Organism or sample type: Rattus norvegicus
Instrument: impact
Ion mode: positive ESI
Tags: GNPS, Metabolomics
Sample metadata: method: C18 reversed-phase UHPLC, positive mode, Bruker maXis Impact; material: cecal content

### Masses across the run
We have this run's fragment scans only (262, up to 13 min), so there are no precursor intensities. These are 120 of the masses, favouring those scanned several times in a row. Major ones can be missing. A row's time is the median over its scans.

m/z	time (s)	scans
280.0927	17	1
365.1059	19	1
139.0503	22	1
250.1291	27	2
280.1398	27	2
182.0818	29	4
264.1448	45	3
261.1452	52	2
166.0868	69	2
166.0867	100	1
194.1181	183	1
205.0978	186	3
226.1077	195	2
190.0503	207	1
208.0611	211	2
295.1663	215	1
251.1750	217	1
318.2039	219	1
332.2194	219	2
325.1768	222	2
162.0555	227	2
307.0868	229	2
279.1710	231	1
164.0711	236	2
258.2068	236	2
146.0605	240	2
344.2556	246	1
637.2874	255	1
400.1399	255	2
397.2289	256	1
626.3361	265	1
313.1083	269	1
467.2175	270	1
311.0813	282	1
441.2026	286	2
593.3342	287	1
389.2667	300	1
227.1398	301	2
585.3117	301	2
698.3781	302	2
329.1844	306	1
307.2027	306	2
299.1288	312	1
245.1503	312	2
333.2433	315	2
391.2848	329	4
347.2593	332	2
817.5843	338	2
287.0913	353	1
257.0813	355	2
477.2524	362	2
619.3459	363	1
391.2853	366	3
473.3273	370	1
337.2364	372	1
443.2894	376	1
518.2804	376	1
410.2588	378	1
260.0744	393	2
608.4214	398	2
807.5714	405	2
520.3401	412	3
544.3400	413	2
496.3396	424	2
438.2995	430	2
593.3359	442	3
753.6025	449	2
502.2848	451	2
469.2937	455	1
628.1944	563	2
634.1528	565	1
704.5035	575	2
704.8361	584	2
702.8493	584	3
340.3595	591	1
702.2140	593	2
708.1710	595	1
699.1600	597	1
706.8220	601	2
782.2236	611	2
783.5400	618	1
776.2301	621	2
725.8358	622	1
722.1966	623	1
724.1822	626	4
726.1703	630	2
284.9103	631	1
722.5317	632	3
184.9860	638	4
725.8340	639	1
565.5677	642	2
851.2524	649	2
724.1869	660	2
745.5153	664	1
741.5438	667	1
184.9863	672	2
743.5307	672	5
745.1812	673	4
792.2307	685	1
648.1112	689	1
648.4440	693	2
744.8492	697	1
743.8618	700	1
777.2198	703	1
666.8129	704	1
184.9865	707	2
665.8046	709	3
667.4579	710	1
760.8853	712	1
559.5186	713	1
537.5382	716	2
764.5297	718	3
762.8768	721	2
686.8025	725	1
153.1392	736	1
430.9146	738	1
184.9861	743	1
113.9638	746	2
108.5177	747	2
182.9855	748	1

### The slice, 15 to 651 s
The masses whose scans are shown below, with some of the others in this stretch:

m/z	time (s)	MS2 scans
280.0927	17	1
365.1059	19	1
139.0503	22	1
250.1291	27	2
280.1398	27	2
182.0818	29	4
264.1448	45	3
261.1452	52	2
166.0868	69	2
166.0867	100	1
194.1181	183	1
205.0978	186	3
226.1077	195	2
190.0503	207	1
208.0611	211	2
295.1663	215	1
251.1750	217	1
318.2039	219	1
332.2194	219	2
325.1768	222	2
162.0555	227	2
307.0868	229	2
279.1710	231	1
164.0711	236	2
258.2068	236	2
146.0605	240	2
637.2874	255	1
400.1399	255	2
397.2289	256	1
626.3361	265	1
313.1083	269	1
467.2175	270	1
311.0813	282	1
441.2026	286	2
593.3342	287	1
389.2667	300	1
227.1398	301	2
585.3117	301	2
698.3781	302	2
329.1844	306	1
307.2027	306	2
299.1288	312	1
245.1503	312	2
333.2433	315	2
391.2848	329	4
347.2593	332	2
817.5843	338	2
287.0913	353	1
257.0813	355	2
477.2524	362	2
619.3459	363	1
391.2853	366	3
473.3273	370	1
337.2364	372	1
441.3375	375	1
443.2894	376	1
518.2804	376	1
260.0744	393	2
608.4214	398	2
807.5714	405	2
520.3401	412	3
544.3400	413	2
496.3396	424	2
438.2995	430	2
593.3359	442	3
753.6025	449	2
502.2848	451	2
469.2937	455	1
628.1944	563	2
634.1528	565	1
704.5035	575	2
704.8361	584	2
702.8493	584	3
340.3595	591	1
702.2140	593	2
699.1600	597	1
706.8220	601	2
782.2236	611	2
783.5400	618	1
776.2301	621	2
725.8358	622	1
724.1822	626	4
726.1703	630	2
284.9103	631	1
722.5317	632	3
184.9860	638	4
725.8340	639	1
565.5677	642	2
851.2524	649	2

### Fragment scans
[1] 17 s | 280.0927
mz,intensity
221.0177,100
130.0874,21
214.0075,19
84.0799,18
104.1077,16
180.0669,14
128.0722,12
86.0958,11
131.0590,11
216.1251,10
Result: [M+Na]+ of C8H20NO6P; best candidate, uncertain: Glycero-3-phosphocholine, C[N+](C)(C)CCOP(=O)([O-])OCC(O)CO. Likely class: Glycerophospholipids.
Possible structures for C8H20NO6P [M+Na]+ (probability): Glycero-3-phosphocholine, C[N+](C)(C)CCOP(=O)([O-])OCC(O)CO, p=0.58 | beta-glycerylphosphocholine, C[N+](C)(C)CCOP(=O)([O-])OC(CO)CO, p=0.13 | something else, p=0.29
Peak assignments: m/z 84.0799 C5H10N+ | m/z 86.0958 C5H12N+ | m/z 104.1077 C5H14NO+ | m/z 130.0874 C6H12NO2+ | m/z 221.0177 C5H11NaO6P+

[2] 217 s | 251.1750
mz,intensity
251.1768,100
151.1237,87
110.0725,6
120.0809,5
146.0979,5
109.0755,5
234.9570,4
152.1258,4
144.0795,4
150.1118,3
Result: Low-mass fragments fit 151.1237 C9H15N2+, 120.0809 C8H10N+, 109.0755 C6H9N2+. Formula candidates: C14H23N2O2+, score 0.45.

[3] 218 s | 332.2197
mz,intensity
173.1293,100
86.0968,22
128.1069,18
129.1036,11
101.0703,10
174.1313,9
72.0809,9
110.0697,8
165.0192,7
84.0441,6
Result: C15H30N3O5+; most likely C15H29N3O5 as [M+H]+. No structure assigned. Likely class: Carboxylic acids and derivatives.
Possible structures for C15H29N3O5 [M+H]+ (probability): Thr-Val-Ile, CCC(C)C(NC(=O)C(NC(=O)C(N)C(C)O)C(C)C)C(=O)O, p=0.19 | Thr-Val-Leu, CC(C)CC(NC(=O)C(NC(=O)C(N)C(C)O)C(C)C)C(=O)O, p=0.17 | something else, p=0.64
Peak assignments: m/z 72.0809 C4H10N+ | m/z 84.0441 C4H6NO+ | m/z 86.0968 C5H12N+ | m/z 101.0703 C4H9N2O+ | m/z 128.1069 C7H14NO+ | m/z 165.0192 C8H5O4+ | m/z 173.1293 C8H17N2O2+

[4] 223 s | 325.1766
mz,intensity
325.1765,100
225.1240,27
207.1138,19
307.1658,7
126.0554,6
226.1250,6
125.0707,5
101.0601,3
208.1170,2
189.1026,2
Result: Best ion formula, uncertain: C16H25N2O5+. This scan alone may not settle the call.
Peak assignments: m/z 101.0601 C5H9O2+ | m/z 125.0707 C6H9N2O+ | m/z 126.0554 C6H8NO2+ | m/z 189.1026 C11H13N2O+ | m/z 207.1138 C11H15N2O2+ | m/z 225.1240 C11H17N2O3+ | m/z 307.1658 C16H23N2O4+ | m/z 325.1765 C16H25N2O5+ precursor

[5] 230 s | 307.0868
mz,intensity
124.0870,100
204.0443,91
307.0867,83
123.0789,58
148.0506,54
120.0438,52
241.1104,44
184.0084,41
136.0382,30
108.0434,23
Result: [M+H]+ of C13H14N4O3S, probably Cc1cc(C)nc(NS(=O)(=O)c2ccc(NC=O)cc2)n1. Likely class: Benzene and substituted derivatives.
Possible structures for C13H14N4O3S [M+H]+ (probability): Cc1cc(C)nc(NS(=O)(=O)c2ccc(NC=O)cc2)n1, p=0.72 | something else, p=0.28
Peak assignments: m/z 108.0434 C4H4N4+• | m/z 120.0438 C7H6NO+ from *c1ccc(NC=O)cc1 | m/z 123.0789 C6H9N3+• | m/z 124.0870 C6H10N3+ from *Nc1nc(C)cc(C)n1 | m/z 136.0382 C5H4N4O+• | m/z 148.0506 C7H6N3O+ | m/z 204.0443 C6H10N3O3S+ | m/z 307.0867 C13H15N4O3S+ precursor

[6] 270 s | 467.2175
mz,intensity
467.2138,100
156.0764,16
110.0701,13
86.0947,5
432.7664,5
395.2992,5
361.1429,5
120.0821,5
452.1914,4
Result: C24H32N2NaO6+; most likely C24H32N2O6 as [M+Na]+. No structure assigned. This ion alone may not settle the call.
Peak assignments: m/z 452.1914 C23H29N2NaO6+• | m/z 467.2138 C24H32N2NaO6+ precursor

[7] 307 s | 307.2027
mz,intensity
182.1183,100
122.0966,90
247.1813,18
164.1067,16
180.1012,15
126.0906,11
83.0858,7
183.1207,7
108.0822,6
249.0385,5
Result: Best ion formula, uncertain: C17H27N2O3+.
Peak assignments: m/z 83.0858 C6H11+ | m/z 122.0966 C8H12N+ | m/z 126.0906 C7H12NO+ | m/z 164.1067 C10H14NO+ | m/z 180.1012 C10H14NO2+ | m/z 182.1183 C10H16NO2+ | m/z 247.1813 C15H23N2O+

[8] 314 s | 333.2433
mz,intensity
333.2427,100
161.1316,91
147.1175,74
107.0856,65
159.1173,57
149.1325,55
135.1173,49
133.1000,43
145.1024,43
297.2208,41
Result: Ion formula C21H33O3+; adduct and structure open.
Peak assignments: m/z 107.0856 C8H11+ | m/z 135.1173 C10H15+ | m/z 145.1024 C11H13+ | m/z 147.1175 C11H15+ | m/z 149.1325 C11H17+ | m/z 159.1173 C12H15+ | m/z 297.2208 C21H29O+ | m/z 333.2427 C21H33O3+ precursor

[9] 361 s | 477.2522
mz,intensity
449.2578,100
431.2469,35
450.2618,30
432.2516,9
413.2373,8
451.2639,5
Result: Mass differences fit CO to 449.2578, CH2O2 to 431.2469. Formula candidates: C25H38N2O5P+, score 0.35.

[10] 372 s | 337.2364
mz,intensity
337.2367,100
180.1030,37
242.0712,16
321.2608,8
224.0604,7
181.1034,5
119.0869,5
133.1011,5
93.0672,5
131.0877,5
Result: Best ion formula, uncertain: C18H34NaO4+. This scan alone may not settle the call.

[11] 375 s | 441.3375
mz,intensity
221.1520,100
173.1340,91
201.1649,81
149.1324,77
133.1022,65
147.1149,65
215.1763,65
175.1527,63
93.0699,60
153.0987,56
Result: Best ion formula, uncertain: C29H45O3+.

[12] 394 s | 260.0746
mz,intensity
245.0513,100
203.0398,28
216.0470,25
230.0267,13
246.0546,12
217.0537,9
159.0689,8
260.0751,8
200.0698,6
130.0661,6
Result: C14H14NO2S+; most likely C14H13NO2S as [M+H]+. No structure assigned.
Peak assignments: m/z 130.0661 C9H8N+ | m/z 200.0698 C12H10NO2+ | m/z 203.0398 C11H9NOS+• | m/z 216.0470 C12H10NOS+ | m/z 230.0267 C12H8NO2S+ | m/z 245.0513 C13H11NO2S+• | m/z 260.0751 C14H14NO2S+ precursor

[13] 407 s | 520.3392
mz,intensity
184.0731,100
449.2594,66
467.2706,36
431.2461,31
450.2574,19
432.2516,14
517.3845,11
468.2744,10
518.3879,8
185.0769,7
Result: C26H51NO7P+; most likely C26H50NO7P as [M+H]+. No structure assigned. Likely class: Glycerophospholipids.
Peak assignments: m/z 184.0731 C5H15NO4P+ | m/z 431.2461 C21H38NO6P+•

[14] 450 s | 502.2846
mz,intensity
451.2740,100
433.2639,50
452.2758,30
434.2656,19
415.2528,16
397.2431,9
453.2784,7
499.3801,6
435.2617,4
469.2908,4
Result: Formula candidates: C25H44NO7S+, score 0.22.

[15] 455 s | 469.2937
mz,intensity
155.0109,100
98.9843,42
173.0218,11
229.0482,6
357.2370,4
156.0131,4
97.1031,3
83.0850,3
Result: A weak lead: LPG O-16:1, C22H45O8P, [M+H]+.
Peak assignments: m/z 98.9843 H4O4P+ | m/z 155.0109 C3H8O5P+ | m/z 173.0218 C3H10O6P+ | m/z 229.0482 C6H14O7P+

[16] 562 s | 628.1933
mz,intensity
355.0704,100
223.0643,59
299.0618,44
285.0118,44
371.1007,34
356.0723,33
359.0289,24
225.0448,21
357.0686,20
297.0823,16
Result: Reads as siloxane background ion.

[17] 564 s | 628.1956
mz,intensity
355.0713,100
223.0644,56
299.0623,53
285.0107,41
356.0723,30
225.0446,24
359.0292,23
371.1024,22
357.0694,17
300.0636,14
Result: Reads as siloxane background ion.

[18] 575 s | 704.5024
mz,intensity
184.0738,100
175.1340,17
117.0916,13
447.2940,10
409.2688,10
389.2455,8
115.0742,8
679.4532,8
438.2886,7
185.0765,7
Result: Low-mass fragments fit 117.0916 C6H13O2+.

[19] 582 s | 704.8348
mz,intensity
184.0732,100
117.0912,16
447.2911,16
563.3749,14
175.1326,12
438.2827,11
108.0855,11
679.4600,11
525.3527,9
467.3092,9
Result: Reads as siloxane background ion. This scan alone may not settle the call.

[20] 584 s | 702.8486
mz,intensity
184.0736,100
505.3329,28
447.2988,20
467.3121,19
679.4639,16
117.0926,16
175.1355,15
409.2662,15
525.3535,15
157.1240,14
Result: No annotation.

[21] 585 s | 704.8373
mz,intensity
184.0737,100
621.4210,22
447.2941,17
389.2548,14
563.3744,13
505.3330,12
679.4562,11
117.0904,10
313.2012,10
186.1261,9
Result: Reads as siloxane background ion. This scan alone may not settle the call.

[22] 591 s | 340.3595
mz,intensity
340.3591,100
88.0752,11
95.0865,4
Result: C22H46NO+; most likely C22H45NO as [M+H]+. No structure assigned. This scan alone may not settle the call.
Possible structures for C22H45NO [M+H]+ (probability): 4-octadecylmorpholine, CCCCCCCCCCCCCCCCCCN1CCOCC1, p=0.13 | something else, p=0.87
Peak assignments: m/z 88.0752 C4H10NO+ | m/z 95.0865 C7H11+ | m/z 340.3591 C22H46NO+ precursor

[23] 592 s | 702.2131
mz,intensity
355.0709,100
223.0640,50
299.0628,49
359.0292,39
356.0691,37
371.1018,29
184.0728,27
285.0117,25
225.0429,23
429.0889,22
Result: Reads as siloxane background ion.

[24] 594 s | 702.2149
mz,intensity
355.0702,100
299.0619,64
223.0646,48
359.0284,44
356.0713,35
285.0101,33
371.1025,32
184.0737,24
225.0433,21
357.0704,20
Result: Reads as siloxane background ion.

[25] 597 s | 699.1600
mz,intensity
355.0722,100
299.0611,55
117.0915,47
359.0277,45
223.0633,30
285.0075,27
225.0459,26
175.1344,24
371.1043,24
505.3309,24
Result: Reads as siloxane background ion.

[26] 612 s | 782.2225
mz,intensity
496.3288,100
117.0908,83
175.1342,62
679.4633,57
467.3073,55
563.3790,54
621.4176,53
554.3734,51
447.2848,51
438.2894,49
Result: Not annotated.

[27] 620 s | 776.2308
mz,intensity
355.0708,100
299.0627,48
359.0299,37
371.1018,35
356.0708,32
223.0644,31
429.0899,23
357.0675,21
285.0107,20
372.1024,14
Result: Reads as siloxane background ion.

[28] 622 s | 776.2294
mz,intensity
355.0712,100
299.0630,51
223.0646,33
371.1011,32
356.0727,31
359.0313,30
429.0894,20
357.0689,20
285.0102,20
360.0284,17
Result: Reads as siloxane background ion.

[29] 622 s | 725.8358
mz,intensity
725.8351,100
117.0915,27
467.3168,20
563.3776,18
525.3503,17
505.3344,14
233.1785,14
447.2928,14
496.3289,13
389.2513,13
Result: Low-mass fragments fit 117.0915 C6H13O2+.

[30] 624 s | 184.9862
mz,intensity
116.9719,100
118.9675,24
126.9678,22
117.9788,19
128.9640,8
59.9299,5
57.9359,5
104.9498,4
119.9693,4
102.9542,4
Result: Reads as inorganic or metal-containing ion.

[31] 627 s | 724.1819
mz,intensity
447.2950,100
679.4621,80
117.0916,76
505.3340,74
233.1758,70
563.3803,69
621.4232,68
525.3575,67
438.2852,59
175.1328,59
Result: Low-mass fragments fit 117.0916 C6H13O2+.

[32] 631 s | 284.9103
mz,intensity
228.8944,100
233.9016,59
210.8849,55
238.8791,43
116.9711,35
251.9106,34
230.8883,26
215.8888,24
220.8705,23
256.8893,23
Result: Reads as inorganic or metal-containing ion.

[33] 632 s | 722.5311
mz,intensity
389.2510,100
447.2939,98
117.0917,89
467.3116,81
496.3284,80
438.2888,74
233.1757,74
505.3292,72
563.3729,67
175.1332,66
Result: Low-mass fragments fit 117.0917 C6H13O2+.

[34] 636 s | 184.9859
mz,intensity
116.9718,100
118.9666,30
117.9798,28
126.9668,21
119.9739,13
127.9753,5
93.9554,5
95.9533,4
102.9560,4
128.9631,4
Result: Reads as inorganic or metal-containing ion.

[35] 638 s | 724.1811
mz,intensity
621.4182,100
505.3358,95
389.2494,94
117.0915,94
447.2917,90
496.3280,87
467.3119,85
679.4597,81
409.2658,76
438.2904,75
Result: Low-mass fragments fit 117.0915 C6H13O2+.

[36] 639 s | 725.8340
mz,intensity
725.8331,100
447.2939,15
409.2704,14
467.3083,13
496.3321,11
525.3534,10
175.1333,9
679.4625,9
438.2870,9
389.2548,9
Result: Not annotated.

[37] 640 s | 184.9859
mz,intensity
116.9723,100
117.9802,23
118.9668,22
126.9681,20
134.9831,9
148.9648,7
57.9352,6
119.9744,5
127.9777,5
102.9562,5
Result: Reads as inorganic or metal-containing ion.

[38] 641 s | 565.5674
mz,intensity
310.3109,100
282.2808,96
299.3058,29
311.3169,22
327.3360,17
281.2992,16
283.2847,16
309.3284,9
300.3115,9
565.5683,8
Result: Likely N-[2-(hexadecanoylamino)ethyl]octadecanamide, CCCCCCCCCCCCCCCCCC(=O)NCCNC(=O)CCCCCCCCCCCCCCC or a close isomer (C36H72N2O2, [M+H]+). Likely class: Fatty Acyls.
Peak assignments: m/z 282.2808 C18H36NO+ | m/z 299.3058 C18H39N2O+ | m/z 309.3284 C20H41N2+ | m/z 310.3109 C20H40NO+ | m/z 327.3360 C20H43N2O+ | m/z 565.5683 C36H73N2O2+ precursor

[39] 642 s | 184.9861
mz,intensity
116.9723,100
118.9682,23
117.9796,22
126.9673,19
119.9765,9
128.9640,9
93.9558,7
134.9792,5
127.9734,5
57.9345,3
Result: Reads as inorganic or metal-containing ion.

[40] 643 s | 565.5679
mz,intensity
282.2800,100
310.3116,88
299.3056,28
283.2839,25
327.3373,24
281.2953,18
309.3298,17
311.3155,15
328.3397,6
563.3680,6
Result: Likely N-[2-(hexadecanoylamino)ethyl]octadecanamide, CCCCCCCCCCCCCCCCCC(=O)NCCNC(=O)CCCCCCCCCCCCCCC or a close isomer (C36H72N2O2, [M+H]+). Likely class: Fatty Acyls.
Peak assignments: m/z 281.2953 C18H37N2+ | m/z 282.2800 C18H36NO+ | m/z 299.3056 C18H39N2O+ | m/z 310.3116 C20H40NO+ | m/z 327.3373 C20H43N2O+

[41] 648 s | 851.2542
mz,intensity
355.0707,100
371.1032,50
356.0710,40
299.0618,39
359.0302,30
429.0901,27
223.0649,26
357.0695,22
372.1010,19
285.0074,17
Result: Reads as siloxane background ion.

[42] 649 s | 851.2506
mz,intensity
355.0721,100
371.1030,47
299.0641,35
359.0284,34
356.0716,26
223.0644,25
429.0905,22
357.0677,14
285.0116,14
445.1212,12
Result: Reads as siloxane background ion.

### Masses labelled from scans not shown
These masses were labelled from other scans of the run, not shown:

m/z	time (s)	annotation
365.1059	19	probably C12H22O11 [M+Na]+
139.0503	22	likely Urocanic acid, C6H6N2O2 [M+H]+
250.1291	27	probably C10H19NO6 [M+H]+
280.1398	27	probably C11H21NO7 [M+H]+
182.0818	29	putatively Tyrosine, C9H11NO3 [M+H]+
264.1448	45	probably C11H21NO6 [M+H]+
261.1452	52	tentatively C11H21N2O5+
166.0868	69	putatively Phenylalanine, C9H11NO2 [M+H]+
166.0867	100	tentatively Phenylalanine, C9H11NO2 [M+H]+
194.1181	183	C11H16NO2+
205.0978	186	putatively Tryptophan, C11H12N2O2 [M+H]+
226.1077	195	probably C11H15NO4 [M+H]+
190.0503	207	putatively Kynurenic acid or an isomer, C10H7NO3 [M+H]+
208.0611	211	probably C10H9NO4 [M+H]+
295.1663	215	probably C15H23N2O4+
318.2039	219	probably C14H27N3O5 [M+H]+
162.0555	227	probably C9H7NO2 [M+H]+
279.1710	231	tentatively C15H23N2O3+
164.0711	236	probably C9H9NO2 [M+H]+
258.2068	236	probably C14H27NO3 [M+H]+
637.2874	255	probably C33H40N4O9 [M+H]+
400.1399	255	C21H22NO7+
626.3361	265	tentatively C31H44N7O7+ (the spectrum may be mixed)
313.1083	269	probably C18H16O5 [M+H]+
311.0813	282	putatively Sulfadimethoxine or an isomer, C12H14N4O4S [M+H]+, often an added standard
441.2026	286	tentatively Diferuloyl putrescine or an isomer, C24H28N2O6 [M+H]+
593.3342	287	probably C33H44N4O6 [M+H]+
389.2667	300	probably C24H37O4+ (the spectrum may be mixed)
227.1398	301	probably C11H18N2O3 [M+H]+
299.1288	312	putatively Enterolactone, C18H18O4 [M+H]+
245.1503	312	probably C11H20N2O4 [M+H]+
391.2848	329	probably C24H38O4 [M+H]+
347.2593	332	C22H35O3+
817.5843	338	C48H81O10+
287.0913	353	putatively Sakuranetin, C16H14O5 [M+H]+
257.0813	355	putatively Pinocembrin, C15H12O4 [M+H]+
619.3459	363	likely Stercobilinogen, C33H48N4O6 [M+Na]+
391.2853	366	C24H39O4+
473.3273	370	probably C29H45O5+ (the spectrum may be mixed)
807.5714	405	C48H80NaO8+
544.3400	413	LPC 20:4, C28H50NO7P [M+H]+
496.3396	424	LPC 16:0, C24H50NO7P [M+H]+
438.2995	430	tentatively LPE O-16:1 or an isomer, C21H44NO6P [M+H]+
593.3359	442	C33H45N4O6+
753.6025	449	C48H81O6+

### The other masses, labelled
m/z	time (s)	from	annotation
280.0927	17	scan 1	tentatively Glycero-3-phosphocholine, C8H20NO6P [M+Na]+
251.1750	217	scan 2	unlabelled
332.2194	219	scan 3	probably C15H29N3O5 [M+H]+
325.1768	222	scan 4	tentatively C16H25N2O5+
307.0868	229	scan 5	likely Cc1cc(C)nc(NS(=O)(=O)c2ccc(NC=O)cc2)n1, C13H14N4O3S [M+H]+
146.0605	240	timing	probably [M+H-H2O]+ of the molecule that gives 164.0711 (C9H9NO2)
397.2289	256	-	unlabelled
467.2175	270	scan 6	probably C24H32N2O6 [M+Na]+
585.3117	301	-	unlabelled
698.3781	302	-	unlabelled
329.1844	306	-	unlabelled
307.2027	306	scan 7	tentatively C17H27N2O3+
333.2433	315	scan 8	C21H33O3+
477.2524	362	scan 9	unlabelled
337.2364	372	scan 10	tentatively C18H34NaO4+
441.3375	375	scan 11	tentatively C29H45O3+
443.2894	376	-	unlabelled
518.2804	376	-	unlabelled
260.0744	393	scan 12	probably C14H13NO2S [M+H]+
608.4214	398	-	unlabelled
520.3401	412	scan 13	probably C26H50NO7P [M+H]+
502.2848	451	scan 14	unlabelled
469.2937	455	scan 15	tentatively LPG O-16:1, C22H45O8P [M+H]+
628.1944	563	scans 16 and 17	probably a siloxane background ion
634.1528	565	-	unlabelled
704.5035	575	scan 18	unlabelled
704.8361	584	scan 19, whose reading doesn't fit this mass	unlabelled
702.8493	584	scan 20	unlabelled
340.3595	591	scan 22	probably C22H45NO [M+H]+
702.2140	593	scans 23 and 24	probably a siloxane background ion
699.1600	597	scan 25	probably a siloxane background ion
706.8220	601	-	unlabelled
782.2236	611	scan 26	unlabelled
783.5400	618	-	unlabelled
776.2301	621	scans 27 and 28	probably a siloxane background ion
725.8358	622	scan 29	unlabelled
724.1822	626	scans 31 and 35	unlabelled
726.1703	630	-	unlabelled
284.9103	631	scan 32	probably an inorganic or metal-containing ion
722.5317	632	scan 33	unlabelled
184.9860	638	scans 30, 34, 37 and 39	probably an inorganic or metal-containing ion
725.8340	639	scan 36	unlabelled
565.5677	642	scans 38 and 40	likely N-[2-(hexadecanoylamino)ethyl]octadecanamide or an isomer, C36H72N2O2 [M+H]+, usually a lab contaminant
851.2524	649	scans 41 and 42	probably a siloxane background ion

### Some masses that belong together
- At 236 s, 2 masses probably come from one molecule, C9H9NO2: 164.0711 [M+H]+ and 146.0605 [M+H-H2O]+.